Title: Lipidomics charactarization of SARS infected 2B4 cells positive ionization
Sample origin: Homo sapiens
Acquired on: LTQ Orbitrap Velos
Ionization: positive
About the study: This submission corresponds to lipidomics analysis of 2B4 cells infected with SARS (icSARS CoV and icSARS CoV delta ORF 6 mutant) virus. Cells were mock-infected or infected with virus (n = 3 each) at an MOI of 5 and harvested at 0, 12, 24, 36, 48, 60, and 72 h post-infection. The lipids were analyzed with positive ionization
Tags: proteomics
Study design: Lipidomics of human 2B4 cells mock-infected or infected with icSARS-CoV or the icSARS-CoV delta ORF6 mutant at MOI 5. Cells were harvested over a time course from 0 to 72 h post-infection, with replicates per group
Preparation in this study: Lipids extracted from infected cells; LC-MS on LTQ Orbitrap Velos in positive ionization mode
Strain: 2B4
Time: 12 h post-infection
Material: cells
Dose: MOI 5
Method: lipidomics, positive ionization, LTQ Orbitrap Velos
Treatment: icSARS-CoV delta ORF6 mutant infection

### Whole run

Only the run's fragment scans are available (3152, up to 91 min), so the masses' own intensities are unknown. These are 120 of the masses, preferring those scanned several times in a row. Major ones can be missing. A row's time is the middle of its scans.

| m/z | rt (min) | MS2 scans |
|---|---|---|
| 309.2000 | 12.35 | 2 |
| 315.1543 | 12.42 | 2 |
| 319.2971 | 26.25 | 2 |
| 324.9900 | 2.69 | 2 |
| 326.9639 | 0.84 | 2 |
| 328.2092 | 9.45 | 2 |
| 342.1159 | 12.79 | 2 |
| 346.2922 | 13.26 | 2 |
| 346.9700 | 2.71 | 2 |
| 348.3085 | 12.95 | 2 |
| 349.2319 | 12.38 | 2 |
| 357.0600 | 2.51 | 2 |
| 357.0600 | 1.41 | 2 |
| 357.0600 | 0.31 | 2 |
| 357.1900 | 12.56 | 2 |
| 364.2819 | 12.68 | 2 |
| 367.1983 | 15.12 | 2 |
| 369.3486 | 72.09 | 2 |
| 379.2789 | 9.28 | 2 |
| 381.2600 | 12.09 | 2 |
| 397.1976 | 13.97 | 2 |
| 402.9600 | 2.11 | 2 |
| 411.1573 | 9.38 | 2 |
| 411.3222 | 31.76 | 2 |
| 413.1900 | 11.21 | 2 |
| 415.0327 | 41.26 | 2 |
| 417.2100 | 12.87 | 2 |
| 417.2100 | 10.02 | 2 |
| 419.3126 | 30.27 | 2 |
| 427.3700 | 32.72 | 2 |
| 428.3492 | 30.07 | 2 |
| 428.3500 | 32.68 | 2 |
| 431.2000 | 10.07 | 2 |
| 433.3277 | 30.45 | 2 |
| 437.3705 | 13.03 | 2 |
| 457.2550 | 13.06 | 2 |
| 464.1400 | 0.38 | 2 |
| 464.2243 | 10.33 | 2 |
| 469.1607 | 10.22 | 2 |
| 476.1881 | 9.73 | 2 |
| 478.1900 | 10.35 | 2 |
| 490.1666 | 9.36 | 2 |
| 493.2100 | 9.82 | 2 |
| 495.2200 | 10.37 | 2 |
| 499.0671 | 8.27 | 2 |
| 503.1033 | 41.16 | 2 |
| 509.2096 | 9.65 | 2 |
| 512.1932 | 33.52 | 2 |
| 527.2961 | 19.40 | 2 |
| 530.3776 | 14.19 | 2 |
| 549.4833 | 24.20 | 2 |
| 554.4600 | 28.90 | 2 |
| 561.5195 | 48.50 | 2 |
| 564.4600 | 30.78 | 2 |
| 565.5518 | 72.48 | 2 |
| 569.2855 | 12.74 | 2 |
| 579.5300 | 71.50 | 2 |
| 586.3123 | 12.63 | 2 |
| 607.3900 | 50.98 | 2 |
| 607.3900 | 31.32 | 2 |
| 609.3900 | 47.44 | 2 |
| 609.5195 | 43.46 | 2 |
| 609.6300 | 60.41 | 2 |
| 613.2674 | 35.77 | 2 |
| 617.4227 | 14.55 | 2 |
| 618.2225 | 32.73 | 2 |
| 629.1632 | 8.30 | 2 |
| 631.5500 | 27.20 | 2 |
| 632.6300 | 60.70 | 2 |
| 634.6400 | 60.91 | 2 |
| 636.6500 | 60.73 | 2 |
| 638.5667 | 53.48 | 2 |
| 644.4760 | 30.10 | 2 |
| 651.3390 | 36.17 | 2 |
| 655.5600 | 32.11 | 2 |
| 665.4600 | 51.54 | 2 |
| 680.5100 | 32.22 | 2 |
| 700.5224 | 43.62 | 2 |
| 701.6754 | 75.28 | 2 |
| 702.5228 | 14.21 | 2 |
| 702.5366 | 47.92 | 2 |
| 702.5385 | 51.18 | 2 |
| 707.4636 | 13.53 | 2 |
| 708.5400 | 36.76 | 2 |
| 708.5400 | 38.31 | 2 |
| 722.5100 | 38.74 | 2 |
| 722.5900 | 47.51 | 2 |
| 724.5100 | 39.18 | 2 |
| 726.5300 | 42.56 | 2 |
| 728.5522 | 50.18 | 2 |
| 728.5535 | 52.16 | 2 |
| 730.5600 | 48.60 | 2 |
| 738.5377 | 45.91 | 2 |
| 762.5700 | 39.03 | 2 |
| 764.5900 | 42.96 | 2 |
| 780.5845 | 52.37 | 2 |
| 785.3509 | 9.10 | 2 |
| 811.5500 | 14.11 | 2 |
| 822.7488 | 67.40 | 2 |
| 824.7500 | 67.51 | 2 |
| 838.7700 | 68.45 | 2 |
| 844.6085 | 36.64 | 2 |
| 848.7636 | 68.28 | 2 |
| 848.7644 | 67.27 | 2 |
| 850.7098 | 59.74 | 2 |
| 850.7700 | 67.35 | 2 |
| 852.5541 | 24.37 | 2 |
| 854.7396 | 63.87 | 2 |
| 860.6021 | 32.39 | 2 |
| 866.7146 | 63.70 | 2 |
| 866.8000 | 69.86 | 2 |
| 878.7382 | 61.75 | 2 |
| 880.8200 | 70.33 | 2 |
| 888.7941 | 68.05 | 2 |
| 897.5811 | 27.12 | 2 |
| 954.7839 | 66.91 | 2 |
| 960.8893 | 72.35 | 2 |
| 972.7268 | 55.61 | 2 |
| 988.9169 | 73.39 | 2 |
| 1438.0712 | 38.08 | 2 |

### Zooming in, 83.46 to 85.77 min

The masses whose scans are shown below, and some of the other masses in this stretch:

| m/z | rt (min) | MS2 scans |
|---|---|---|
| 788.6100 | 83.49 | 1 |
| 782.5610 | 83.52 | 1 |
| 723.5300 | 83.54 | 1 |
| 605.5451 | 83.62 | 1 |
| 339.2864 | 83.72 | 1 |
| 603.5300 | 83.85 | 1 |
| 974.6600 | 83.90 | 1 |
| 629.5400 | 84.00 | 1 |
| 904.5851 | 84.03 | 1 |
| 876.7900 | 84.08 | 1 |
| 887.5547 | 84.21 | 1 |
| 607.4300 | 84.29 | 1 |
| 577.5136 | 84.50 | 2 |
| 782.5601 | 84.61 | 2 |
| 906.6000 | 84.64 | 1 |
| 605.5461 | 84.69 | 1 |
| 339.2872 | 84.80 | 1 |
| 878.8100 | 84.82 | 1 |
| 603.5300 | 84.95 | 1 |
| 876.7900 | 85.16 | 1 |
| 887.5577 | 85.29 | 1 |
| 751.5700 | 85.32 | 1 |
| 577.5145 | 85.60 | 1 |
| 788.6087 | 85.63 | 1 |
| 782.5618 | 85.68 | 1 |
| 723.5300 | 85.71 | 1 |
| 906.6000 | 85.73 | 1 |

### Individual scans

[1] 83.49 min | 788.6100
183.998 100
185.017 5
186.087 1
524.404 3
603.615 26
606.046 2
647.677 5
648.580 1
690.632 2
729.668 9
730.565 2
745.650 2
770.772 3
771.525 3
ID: Tentative composition C44H87NO8P+. Much of the strong signal is not assigned to this ion.

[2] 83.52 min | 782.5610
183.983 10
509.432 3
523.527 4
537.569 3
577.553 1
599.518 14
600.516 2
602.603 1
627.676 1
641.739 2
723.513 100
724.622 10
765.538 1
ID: A weak lead: PC O-34:2;O, C42H82NO8P, [M+Na]+. A better scan would help confirm this.

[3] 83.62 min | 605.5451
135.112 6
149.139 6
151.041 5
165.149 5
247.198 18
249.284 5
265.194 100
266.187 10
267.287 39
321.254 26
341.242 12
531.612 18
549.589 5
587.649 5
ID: Tentative composition C39H73O4+. A better scan would help confirm this.
Peaks:
  321.254: C24H33+
  266.187: C16H26O3+•
  265.194: C20H25+

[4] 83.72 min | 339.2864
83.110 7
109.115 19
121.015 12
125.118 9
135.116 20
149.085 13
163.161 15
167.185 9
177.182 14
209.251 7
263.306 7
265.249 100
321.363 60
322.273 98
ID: Tentative composition C21H39O3+. Much of the strong signal is not assigned to this ion.

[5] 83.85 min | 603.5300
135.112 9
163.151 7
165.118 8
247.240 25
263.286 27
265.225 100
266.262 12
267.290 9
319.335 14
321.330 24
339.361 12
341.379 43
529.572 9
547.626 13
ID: Tentative composition C39H71O4+.

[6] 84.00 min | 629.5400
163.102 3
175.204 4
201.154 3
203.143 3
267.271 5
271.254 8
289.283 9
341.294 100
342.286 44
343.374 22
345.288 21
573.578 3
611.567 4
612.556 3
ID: Formula candidates: C36H73N2O6+ 0.12.

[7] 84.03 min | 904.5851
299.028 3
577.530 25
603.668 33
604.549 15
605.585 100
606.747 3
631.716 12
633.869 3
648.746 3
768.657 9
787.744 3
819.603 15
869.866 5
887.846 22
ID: A weak lead: PI 38:4, C47H83O13P, [M+NH4]+.
Peaks:
  605.585: C40H77O3+
  604.549: C35H74NO6+

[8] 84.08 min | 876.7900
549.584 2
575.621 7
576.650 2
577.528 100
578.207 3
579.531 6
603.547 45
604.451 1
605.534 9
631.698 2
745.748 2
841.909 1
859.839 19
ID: Tentative composition C55H106NO6+. A better scan would help confirm this.

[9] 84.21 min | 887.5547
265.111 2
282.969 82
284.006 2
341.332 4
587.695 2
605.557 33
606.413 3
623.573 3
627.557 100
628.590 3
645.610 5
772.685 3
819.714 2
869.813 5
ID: A weak lead: PI 38:4, C47H83O13P, [M+H]+. A better scan would help confirm this.
Peaks:
  605.557: C36H78O4P+

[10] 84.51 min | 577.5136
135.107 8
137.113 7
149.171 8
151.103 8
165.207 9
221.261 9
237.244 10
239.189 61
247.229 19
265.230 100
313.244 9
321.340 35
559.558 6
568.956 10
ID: Ion formula C37H69O4+; adduct and structure open. A better scan would help confirm this.

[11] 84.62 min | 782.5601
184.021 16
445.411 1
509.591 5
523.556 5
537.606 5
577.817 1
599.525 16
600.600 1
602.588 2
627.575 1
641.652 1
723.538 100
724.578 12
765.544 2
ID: Tentative composition C44H81NO8P+. A better scan would help confirm this.

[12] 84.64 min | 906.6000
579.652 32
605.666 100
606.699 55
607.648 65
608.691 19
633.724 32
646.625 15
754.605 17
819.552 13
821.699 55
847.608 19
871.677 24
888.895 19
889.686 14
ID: Tentative composition C47H89NO13P+.

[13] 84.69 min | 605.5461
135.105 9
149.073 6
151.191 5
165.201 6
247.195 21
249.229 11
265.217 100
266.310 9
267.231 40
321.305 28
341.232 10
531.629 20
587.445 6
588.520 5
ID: Ion formula C39H73O4+; adduct and structure open. A better scan would help confirm this.

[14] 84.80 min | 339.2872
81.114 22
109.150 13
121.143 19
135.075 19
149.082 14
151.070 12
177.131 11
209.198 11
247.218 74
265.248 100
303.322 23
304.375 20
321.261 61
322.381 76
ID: Tentative composition C21H39O3+. A better scan would help confirm this. Much of the strong signal is not assigned to this ion.

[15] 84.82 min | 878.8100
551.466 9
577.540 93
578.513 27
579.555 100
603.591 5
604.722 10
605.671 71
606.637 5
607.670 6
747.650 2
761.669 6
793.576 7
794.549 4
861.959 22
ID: Ion formula C55H108NO6+; adduct and structure open. A better scan would help confirm this.
Peaks:
  607.670: C42H87O+
  551.466: C34H63O5+

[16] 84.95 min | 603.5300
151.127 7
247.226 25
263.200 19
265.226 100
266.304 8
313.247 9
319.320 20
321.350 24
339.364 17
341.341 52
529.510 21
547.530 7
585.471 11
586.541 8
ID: Tentative composition C39H71O4+.

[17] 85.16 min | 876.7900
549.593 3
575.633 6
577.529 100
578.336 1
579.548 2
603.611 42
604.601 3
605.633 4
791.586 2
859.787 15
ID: Tentative composition C55H106NO6+. A better scan would help confirm this.

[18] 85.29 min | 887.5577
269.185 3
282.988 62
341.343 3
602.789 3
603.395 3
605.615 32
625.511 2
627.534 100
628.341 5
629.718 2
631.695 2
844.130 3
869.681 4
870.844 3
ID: Tentative composition C47H84O13P+. A better scan would help confirm this.

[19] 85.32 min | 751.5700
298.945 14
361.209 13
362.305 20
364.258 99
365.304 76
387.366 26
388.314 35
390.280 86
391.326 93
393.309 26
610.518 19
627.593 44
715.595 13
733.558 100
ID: Neutral losses: H2O to 733.558, HCl to 715.595.

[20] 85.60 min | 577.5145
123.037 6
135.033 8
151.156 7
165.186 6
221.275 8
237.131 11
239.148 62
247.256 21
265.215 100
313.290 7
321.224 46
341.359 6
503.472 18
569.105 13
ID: Tentative composition C37H69O4+.

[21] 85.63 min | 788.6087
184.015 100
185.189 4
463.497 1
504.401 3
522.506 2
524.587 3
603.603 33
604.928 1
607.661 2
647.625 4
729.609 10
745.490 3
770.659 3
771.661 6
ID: C44H87NO8P+; most likely C44H86NO8P as [M+H]+. No structure assigned. Likely class: Glycerophospholipids. A better scan would help confirm this.
Peaks:
  729.609: C43H86O6P+ loss of CHNO2
  603.603: C41H79O2+
  185.189: C12H25O+
  184.015: C7H7NO3P+

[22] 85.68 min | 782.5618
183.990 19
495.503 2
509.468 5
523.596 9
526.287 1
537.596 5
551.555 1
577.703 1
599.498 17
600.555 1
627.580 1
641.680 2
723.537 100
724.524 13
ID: Tentative composition C44H81NO8P+. A better scan would help confirm this.

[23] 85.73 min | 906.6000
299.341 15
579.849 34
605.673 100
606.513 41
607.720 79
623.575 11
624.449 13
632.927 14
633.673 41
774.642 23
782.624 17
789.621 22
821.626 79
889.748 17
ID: Tentative composition C47H89NO13P+.

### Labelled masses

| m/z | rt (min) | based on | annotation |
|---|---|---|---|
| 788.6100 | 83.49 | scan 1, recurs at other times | tentatively C44H87NO8P+ (the spectrum may be mixed) (perhaps background, or a peak's tail) |
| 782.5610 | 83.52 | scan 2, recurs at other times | tentatively PC O-34:2;O, C42H82NO8P [M+Na]+ (perhaps background, or a peak's tail) |
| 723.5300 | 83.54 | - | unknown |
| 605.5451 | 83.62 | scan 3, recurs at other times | tentatively C39H73O4+ (perhaps background, or a peak's tail) |
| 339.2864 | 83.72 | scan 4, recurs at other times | tentatively C21H39O3+ (the spectrum may be mixed) (perhaps background, or a peak's tail) |
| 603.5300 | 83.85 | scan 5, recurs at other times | tentatively C39H71O4+ (perhaps background, or a peak's tail) |
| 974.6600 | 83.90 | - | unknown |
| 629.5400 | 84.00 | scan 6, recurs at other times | unknown (perhaps background, or a peak's tail) |
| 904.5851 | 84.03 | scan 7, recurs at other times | tentatively PI 38:4, C47H83O13P [M+NH4]+ (perhaps background, or a peak's tail) |
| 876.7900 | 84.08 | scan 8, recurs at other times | tentatively C55H106NO6+ (perhaps background, or a peak's tail) |
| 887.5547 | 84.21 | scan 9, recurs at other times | tentatively PI 38:4, C47H83O13P [M+H]+ (perhaps background, or a peak's tail) |
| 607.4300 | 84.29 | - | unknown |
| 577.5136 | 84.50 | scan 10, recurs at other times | probably C37H69O4+ (perhaps background, or a peak's tail) |
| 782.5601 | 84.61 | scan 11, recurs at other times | tentatively C44H81NO8P+ (perhaps background, or a peak's tail) |
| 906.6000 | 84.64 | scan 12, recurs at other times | tentatively C47H89NO13P+ (perhaps background, or a peak's tail) |
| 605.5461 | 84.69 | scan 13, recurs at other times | probably C39H73O4+ (perhaps background, or a peak's tail) |
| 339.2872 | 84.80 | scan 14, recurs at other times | tentatively C21H39O3+ (the spectrum may be mixed) (perhaps background, or a peak's tail) |
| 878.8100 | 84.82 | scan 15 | probably C55H108NO6+ |
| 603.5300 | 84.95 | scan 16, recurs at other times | tentatively C39H71O4+ (perhaps background, or a peak's tail) |
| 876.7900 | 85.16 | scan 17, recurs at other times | tentatively C55H106NO6+ (perhaps background, or a peak's tail) |
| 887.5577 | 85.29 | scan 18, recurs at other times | tentatively C47H84O13P+ (perhaps background, or a peak's tail) |
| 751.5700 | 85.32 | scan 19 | unknown |
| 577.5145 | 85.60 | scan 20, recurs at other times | tentatively C37H69O4+ (perhaps background, or a peak's tail) |
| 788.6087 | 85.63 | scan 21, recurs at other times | probably C44H86NO8P [M+H]+ (perhaps background, or a peak's tail) |
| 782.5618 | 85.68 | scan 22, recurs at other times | tentatively C44H81NO8P+ (perhaps background, or a peak's tail) |
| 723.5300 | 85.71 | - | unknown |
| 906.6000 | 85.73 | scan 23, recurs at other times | tentatively C47H89NO13P+ (perhaps background, or a peak's tail) |